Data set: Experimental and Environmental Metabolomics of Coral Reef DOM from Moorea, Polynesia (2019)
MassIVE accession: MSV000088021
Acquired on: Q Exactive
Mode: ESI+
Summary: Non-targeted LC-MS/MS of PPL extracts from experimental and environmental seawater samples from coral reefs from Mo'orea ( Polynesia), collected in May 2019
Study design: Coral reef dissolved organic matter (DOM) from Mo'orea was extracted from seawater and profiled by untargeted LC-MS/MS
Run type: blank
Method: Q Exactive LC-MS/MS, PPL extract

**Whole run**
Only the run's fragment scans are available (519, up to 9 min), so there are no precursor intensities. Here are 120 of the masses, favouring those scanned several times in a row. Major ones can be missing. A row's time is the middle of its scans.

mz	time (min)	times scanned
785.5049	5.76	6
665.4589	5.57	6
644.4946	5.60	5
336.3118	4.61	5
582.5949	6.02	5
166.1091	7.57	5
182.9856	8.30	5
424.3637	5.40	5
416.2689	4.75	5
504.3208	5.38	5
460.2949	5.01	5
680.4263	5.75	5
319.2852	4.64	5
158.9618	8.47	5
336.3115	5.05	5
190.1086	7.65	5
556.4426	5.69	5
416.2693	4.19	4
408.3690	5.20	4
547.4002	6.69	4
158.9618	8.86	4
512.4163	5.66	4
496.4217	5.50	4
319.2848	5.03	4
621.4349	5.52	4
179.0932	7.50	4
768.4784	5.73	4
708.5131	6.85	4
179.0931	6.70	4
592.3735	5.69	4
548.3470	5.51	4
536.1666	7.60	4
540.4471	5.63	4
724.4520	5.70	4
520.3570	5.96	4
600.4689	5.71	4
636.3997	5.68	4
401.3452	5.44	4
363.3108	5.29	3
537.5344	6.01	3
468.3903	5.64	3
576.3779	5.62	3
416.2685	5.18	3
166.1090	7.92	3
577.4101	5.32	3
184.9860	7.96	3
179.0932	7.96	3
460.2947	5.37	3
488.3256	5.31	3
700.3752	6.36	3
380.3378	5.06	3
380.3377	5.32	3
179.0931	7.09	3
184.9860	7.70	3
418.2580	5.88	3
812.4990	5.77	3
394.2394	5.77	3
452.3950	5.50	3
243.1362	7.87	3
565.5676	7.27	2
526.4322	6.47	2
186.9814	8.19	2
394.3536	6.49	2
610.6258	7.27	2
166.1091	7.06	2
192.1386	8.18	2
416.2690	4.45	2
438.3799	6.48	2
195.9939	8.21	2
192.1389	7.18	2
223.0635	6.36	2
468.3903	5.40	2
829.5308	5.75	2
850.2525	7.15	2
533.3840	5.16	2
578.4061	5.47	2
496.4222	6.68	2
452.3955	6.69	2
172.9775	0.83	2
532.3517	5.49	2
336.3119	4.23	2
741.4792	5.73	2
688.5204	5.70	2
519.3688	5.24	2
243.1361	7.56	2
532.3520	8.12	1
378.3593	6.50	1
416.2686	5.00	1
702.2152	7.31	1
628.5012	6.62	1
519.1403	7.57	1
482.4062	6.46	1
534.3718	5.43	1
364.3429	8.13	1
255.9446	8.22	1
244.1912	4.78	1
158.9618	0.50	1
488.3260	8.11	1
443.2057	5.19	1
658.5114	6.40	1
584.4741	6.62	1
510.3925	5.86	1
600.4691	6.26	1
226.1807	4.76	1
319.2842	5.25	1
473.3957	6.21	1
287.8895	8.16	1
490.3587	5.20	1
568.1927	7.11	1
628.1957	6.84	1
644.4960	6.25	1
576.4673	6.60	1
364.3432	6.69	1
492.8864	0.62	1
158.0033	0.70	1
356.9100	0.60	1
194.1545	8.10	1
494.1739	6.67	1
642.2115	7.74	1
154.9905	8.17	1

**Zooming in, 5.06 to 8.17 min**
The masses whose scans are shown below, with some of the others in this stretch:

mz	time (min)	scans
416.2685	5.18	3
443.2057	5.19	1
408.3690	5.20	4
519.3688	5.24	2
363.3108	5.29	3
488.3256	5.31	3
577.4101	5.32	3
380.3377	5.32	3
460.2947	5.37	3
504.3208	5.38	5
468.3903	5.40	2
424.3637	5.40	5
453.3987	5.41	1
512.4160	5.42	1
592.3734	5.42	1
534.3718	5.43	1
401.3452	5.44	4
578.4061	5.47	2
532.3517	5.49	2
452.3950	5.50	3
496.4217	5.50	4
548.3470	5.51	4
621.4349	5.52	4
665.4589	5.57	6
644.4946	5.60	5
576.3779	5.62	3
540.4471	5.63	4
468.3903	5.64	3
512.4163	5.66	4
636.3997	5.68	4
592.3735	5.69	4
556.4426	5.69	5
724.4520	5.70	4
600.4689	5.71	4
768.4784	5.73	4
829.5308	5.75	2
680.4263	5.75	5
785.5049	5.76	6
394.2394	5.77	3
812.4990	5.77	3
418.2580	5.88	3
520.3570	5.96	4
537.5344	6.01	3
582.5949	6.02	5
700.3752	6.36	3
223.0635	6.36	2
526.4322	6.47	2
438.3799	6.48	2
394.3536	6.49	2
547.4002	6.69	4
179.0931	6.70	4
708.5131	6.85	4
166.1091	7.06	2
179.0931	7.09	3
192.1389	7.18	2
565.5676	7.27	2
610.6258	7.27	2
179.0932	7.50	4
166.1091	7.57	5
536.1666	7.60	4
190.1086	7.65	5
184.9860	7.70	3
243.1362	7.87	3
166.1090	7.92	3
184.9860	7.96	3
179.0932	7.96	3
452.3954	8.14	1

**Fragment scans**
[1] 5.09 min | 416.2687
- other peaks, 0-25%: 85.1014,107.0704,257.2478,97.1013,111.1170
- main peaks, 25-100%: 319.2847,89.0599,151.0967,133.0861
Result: [M+NH4]+ of C18H38O7S; probably 2-[2-(2-dodecoxyethoxy)ethoxy]ethyl hydrogen sulfate, CCCCCCCCCCCCOCCOCCOCCOS(=O)(=O)O or a near isomer.

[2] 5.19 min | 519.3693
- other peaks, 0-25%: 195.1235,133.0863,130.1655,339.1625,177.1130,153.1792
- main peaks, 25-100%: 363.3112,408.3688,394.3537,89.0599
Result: Fragments with one fitting formula: 89.0599 C4H9O2+. Commonly read as 89.0599 (polyethylene glycol unit), though other structures fit. No confident formula. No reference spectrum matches.

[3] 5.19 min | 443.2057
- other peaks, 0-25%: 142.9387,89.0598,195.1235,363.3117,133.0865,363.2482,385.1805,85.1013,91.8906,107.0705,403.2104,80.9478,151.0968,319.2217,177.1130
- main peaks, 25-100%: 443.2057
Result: Elutes with scan 1, and together they fit one molecule, C18H38O7S, as [M+NH4]+ there and [M+2Na-H]+ here. Going by this scan only: Precursor loses SO3 to 363.2482. Fragments with one fitting formula: 107.0705 C4H11O3+, 89.0598 C4H9O2+, 85.1013 C6H13+. Commonly read as 89.0598 (polyethylene glycol unit), though other structures fit. Ranked ion formulas (unconfirmed): C20H36KO8+, score 0.08. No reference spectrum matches.

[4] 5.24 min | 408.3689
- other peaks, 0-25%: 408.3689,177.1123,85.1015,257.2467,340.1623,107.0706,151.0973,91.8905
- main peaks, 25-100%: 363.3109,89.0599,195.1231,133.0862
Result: Precursor loses C2H7N to 363.3109. [M+NH4]+ of C22H46O5; a weak lead is 2-[2-[2-(2-tetradecoxyethoxy)ethoxy]ethoxy]ethanol, CCCCCCCCCCCCCCOCCOCCOCCOCCO or something close to it.
Candidates for C22H46O5 [M+NH4]+, with the chance of each:
- 2-[2-[2-(2-tetradecoxyethoxy)ethoxy]ethoxy]ethanol, CCCCCCCCCCCCCCOCCOCCOCCOCCO, p=0.24
- none of these, p=0.76

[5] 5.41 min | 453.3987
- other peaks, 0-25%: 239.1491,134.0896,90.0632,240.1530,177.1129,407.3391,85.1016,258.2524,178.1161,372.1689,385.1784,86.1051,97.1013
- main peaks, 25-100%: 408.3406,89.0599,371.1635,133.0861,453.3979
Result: Precursor loses C2H7N to 408.3406. Best ion formula, uncertain: C24H54NO6+. What was isolated is the M+1 isotope of that ion.

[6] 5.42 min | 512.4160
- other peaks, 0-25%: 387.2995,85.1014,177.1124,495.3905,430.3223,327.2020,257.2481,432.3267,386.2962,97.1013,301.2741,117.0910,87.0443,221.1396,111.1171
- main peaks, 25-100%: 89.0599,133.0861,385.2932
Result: Precursor loses NH3 to 495.3905. [M+NH4]+ of C26H54O8; a weak lead is Dodecylheptaglycol, CCCCCCCCCCCCOCCOCCOCCOCCOCCOCCOCCO or something close to it. Likely class: Organooxygen compounds.

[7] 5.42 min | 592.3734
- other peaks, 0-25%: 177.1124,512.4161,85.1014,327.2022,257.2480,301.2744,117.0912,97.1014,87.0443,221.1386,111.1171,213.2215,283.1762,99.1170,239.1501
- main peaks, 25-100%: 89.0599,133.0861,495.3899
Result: Precursor loses SO3 to 512.4161. [M+NH4]+ of C26H54O11S; a weak lead is CCCCCCCCCCCCOCCOCCOCCOCCOCCOCCOCCOS(=O)(=O)O or something close to it. Likely class: Organic sulfuric acids and derivatives.

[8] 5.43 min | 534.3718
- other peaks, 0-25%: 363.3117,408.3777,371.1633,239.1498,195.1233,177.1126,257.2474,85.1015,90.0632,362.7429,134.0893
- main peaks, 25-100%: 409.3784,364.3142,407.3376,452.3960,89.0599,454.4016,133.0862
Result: Fragments with one fitting formula: 89.0599 C4H9O2+, 85.1015 C6H13+. Commonly read as 89.0599 (polyethylene glycol unit), though other structures fit. No confident formula. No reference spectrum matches.

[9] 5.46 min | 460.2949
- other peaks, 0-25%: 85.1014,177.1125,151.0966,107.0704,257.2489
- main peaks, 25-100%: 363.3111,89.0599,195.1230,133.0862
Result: [M+NH4]+ of C20H42O8S; probably CCCCCCCCCCCCOCCOCCOCCOCCOS(=O)(=O)O or a near isomer.

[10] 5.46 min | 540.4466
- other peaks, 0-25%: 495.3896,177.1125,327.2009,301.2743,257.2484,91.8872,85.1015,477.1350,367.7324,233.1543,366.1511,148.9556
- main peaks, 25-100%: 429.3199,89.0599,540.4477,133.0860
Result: Precursor loses C2H7N to 495.3896. Likely formula C28H58O8 ([M+NH4]+, ion C28H62NO8+). Likely class: Organooxygen compounds.
Candidates for C28H58O8 [M+NH4]+, with the chance of each:
- CCCCCCCCCCCCCCOCCOCCOCCOCCOCCOCCOCCO, p=0.53
- none of these, p=0.47

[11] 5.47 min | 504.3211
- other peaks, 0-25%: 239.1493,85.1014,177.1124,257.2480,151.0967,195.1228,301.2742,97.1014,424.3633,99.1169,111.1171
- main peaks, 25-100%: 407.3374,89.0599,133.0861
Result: [M+NH4]+ of C22H46O9S; probably C12-alkyl-5-ethoxy-sulfate, CCCCCCCCCCCCOCCOCCOCCOCCOCCOS(=O)(=O)O or a near isomer.

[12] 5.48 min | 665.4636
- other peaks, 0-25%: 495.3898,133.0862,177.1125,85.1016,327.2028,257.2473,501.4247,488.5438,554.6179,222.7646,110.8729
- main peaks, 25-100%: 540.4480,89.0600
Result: Fragments with one fitting formula: 89.0600 C4H9O2+, 85.1016 C6H13+. Commonly read as 89.0600 (polyethylene glycol unit), though other structures fit. No confident formula. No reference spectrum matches.

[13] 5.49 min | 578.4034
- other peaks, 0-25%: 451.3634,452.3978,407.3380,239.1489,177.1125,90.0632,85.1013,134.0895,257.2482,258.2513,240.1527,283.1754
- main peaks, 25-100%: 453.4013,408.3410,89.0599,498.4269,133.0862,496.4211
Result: Best ion formula, uncertain: C28H61KNO8+. This ion alone may not settle the call.

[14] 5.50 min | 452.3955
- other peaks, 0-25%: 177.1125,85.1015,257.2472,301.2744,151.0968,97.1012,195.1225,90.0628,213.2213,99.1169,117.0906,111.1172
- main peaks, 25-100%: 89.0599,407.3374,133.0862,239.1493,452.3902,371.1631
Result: Precursor loses C2H7N to 407.3374. Peaks explained: 407.3374 C22H47O6+, 239.1493 C10H23O6+, 85.1015 C6H13+. [M+NH4]+ of C24H50O6; a weak lead is CCCCCCCCCCCCCCOCCOCCOCCOCCOCCO or something close to it.

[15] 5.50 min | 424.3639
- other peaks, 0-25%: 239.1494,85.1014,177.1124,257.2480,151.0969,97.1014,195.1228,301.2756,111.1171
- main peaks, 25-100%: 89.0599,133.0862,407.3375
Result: Precursor loses NH3 to 407.3375. [M+NH4]+ of C22H46O6; probably Laureth-5, CCCCCCCCCCCCOCCOCCOCCOCCOCCO or a near isomer. Likely class: Organooxygen compounds.

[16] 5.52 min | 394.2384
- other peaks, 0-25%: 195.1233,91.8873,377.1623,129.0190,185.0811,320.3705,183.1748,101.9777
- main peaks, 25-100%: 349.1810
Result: Precursor loses C2H7N to 349.1810. Fragments with one fitting formula: 129.0190 C5H5O4+. No confident formula. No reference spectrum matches.

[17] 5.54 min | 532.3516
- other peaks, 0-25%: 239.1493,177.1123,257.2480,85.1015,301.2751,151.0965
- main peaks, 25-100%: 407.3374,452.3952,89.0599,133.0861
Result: Precursor loses SO3 to 452.3952. [M+NH4]+ of C24H50O9S; a weak lead is CCCCCCCCCCCCCCOCCOCCOCCOCCOCCOS(=O)(=O)O or something close to it. This scan alone may not settle the call.

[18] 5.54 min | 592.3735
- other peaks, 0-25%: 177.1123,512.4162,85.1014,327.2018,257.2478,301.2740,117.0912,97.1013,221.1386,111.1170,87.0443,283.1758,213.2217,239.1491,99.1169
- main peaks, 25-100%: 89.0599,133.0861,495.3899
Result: Precursor loses SO3 to 512.4162. [M+NH4]+ of C26H54O11S; a weak lead is CCCCCCCCCCCCOCCOCCOCCOCCOCCOCCOCCOS(=O)(=O)O or something close to it.

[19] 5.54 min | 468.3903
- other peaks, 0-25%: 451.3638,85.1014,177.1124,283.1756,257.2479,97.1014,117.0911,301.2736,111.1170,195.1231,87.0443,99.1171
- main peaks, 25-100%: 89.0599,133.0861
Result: Precursor loses NH3 to 451.3638. Likely formula C24H50O7 ([M+NH4]+, ion C24H54NO7+). Likely class: Organooxygen compounds.
Candidates for C24H50O7 [M+NH4]+, with the chance of each:
- Hexaethylene glycol monododecyl ether, CCCCCCCCCCCCOCCOCCOCCOCCOCCOCCO, p=0.38
- CCCCCCCCCCC(C)OCCOCCOCCOCCOCCOCCO (in silico), p=0.05
- none of these, p=0.57

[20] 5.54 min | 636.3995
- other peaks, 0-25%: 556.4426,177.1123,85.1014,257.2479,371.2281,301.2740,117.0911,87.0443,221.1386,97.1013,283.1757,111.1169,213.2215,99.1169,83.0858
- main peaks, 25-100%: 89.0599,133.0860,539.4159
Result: Precursor loses SO3 to 556.4426. [M+NH4]+ of C28H58O12S; probably CCCCCCCCCCCCOCCOCCOCCOCCOCCOCCOCCOCCOS(=O)(=O)O or a near isomer.

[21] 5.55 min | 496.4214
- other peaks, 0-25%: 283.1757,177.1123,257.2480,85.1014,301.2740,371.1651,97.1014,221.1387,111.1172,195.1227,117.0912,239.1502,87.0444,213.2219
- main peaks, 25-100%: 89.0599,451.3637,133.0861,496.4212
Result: Precursor loses C2H7N to 451.3637. [M+NH4]+ of C26H54O7; a weak lead is 3,6,9,12,15,18-Hexaoxadotriacontan-1-ol, CCCCCCCCCCCCCCOCCOCCOCCOCCOCCOCCO or something close to it.

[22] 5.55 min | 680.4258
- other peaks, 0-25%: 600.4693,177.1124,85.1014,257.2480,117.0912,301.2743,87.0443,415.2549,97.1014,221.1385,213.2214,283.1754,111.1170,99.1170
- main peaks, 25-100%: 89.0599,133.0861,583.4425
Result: Precursor loses SO3 to 600.4693. Assigned product ions: 583.4425 C30H63O10+, 177.1124 C8H17O4+, 89.0599 C4H9O2+, 85.1014 C6H13+. [M+NH4]+ of C30H62O13S; a weak lead is CCCCCCCCCCCCOCCOCCOCCOCCOCCOCCOCCOCCOCCOS(=O)(=O)O or something close to it. Likely class: Organic sulfuric acids and derivatives.

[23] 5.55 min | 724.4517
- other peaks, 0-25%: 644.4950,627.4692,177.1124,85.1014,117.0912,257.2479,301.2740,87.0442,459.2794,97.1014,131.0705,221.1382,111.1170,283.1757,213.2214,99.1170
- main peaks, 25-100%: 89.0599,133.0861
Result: Precursor loses SO3 to 644.4950. [M+NH4]+ of C32H66O14S; a weak lead is CCCCCCCCCCCCOCCOCCOCCOCCOCCOCCOCCOCCOCCOCCOS(=O)(=O)O or something close to it.

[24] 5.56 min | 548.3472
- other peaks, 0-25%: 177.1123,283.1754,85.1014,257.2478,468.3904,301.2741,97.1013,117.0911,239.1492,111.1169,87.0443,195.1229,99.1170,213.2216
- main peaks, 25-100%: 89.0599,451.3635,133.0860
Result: [M+NH4]+ of C24H50O10S; a weak lead is CCCCCCCCCCCCOCCOCCOCCOCCOCCOCCOS(=O)(=O)O or something close to it.

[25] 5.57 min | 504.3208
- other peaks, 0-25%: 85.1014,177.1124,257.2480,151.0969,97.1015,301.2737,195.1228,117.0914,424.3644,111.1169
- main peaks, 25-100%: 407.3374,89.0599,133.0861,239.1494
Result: [M+NH4]+ of C22H46O9S; probably C12-alkyl-5-ethoxy-sulfate, CCCCCCCCCCCCOCCOCCOCCOCCOCCOS(=O)(=O)O or a near isomer. Likely class: Organic sulfuric acids and derivatives.

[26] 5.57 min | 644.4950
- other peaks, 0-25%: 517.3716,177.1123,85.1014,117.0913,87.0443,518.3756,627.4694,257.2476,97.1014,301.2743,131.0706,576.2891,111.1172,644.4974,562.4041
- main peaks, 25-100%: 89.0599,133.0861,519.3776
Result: [M+NH4]+ of C32H66O11; probably CCCCCCCCCCCCOCCOCCOCCOCCOCCOCCOCCOCCOCCOCCO or a near isomer.

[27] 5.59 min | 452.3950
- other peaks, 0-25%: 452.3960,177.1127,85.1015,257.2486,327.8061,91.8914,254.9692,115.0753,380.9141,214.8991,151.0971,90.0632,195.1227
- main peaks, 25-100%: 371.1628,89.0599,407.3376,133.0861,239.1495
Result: Precursor loses C2H7N to 407.3376. Assigned product ions: 407.3376 C22H47O6+, 239.1495 C10H23O6+, 85.1015 C6H13+. Composition C24H54NO6+; not identified further.

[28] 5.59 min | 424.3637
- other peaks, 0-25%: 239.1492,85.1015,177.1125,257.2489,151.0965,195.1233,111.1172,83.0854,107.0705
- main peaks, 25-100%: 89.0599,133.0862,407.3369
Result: Precursor loses NH3 to 407.3369. [M+NH4]+ of C22H46O6; probably Laureth-5, CCCCCCCCCCCCOCCOCCOCCOCCOCCO or a near isomer.

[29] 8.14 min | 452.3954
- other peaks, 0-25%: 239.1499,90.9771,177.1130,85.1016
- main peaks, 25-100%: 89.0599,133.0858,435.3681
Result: Precursor loses NH3 to 435.3681. [M+NH4]+ of C24H50O6; probably CCCCCCCCCCCCCCOCCOCCOCCOCCOCCO or a near isomer. Likely class: Organooxygen compounds.

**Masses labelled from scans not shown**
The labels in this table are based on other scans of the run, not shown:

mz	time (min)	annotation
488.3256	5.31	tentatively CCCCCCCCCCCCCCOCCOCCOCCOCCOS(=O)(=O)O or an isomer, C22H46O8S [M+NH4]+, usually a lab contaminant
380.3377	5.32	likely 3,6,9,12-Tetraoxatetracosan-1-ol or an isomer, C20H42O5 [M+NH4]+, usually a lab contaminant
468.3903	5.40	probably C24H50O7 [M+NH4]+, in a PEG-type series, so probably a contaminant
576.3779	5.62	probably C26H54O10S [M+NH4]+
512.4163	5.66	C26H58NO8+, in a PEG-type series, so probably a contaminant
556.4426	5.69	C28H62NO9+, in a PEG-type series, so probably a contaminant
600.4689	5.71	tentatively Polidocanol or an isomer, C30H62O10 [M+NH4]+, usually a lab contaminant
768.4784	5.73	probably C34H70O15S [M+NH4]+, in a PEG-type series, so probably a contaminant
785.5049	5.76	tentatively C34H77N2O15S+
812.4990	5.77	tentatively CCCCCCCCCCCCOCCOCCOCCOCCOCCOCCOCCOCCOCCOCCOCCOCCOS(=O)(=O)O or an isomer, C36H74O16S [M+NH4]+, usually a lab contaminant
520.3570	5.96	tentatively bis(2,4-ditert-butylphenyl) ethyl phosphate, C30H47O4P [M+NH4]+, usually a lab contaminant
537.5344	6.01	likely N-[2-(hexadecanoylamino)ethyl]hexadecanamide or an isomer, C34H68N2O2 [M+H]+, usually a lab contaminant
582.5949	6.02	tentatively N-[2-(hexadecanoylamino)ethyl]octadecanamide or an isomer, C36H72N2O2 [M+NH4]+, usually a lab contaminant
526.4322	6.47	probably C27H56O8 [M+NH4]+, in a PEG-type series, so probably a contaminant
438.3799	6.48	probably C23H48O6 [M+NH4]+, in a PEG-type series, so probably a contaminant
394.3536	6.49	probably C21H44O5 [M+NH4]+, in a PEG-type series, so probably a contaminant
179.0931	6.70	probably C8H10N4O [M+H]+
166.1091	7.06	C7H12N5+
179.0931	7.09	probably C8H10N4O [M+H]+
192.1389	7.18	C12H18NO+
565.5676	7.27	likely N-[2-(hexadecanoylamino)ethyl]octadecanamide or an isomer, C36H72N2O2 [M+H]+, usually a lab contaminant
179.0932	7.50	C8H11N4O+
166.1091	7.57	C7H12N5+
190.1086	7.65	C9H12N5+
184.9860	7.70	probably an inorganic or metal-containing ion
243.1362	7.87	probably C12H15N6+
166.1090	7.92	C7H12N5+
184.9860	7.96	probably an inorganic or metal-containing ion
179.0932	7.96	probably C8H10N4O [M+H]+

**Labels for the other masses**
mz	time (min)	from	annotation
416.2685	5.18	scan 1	likely 2-[2-(2-dodecoxyethoxy)ethoxy]ethyl hydrogen sulfate or an isomer, C18H38O7S [M+NH4]+, usually a lab contaminant
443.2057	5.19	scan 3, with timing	probably [M+2Na-H]+ of the molecule that gives 416.2685 (C18H38O7S), usually a lab contaminant
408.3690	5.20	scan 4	tentatively 2-[2-[2-(2-tetradecoxyethoxy)ethoxy]ethoxy]ethanol or an isomer, C22H46O5 [M+NH4]+, usually a lab contaminant
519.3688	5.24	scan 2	no label
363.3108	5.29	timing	probably [M+H]+ of the molecule that gives 380.3377 (likely 3,6,9,12-Tetraoxatetracosan-1-ol or an isomer), usually a lab contaminant
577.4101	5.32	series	probably an ethoxylated polymer, one of a series with steps of C2H4O
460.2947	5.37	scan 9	likely CCCCCCCCCCCCOCCOCCOCCOCCOS(=O)(=O)O or an isomer, C20H42O8S [M+NH4]+, usually a lab contaminant
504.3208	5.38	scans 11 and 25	likely C12-alkyl-5-ethoxy-sulfate or an isomer, C22H46O9S [M+NH4]+, usually a lab contaminant
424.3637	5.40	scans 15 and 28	likely Laureth-5 or an isomer, C22H46O6 [M+NH4]+, usually a lab contaminant
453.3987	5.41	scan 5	perhaps an isotope peak of C24H54NO6+
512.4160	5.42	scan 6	tentatively Dodecylheptaglycol or an isomer, C26H54O8 [M+NH4]+, usually a lab contaminant
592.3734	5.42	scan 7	tentatively CCCCCCCCCCCCOCCOCCOCCOCCOCCOCCOCCOS(=O)(=O)O or an isomer, C26H54O11S [M+NH4]+, usually a lab contaminant
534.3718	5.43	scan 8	no label
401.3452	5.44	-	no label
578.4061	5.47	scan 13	tentatively C28H61KNO8+
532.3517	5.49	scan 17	tentatively CCCCCCCCCCCCCCOCCOCCOCCOCCOCCOS(=O)(=O)O or an isomer, C24H50O9S [M+NH4]+, usually a lab contaminant
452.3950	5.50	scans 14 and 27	tentatively CCCCCCCCCCCCCCOCCOCCOCCOCCOCCO or an isomer, C24H50O6 [M+NH4]+, usually a lab contaminant
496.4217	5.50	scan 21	tentatively 3,6,9,12,15,18-Hexaoxadotriacontan-1-ol or an isomer, C26H54O7 [M+NH4]+, usually a lab contaminant
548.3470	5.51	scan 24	tentatively CCCCCCCCCCCCOCCOCCOCCOCCOCCOCCOS(=O)(=O)O or an isomer, C24H50O10S [M+NH4]+, usually a lab contaminant
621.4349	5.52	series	probably an ethoxylated polymer, one of a series with steps of C2H4O
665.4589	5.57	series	probably an ethoxylated polymer, one of a series with steps of C2H4O
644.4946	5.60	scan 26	likely CCCCCCCCCCCCOCCOCCOCCOCCOCCOCCOCCOCCOCCOCCO or an isomer, C32H66O11 [M+NH4]+, usually a lab contaminant
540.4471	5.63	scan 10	probably C28H58O8 [M+NH4]+
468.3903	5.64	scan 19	probably C24H50O7 [M+NH4]+, in a PEG-type series, so probably a contaminant
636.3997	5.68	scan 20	likely CCCCCCCCCCCCOCCOCCOCCOCCOCCOCCOCCOCCOS(=O)(=O)O or an isomer, C28H58O12S [M+NH4]+, usually a lab contaminant
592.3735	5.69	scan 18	tentatively CCCCCCCCCCCCOCCOCCOCCOCCOCCOCCOCCOS(=O)(=O)O or an isomer, C26H54O11S [M+NH4]+, usually a lab contaminant
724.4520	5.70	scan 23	tentatively CCCCCCCCCCCCOCCOCCOCCOCCOCCOCCOCCOCCOCCOCCOS(=O)(=O)O or an isomer, C32H66O14S [M+NH4]+, usually a lab contaminant
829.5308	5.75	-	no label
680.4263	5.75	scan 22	tentatively CCCCCCCCCCCCOCCOCCOCCOCCOCCOCCOCCOCCOCCOS(=O)(=O)O or an isomer, C30H62O13S [M+NH4]+, usually a lab contaminant
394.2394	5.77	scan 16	no label
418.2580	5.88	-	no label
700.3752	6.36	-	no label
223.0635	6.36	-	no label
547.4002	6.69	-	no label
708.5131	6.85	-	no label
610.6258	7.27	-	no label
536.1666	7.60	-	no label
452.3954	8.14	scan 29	likely CCCCCCCCCCCCCCOCCOCCOCCOCCOCCO or an isomer, C24H50O6 [M+NH4]+, usually a lab contaminant

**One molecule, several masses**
- At 5.18 min, 2 masses probably come from one molecule, likely 2-[2-(2-dodecoxyethoxy)ethoxy]ethyl hydrogen sulfate or an isomer (C18H38O7S), usually a lab contaminant: 416.2685 [M+NH4]+ and 443.2057 [M+2Na-H]+.
- At 5.32 min, 2 masses probably come from one molecule, likely 3,6,9,12-Tetraoxatetracosan-1-ol or an isomer (C20H42O5), usually a lab contaminant: 380.3377 [M+NH4]+ and 363.3108 [M+H]+.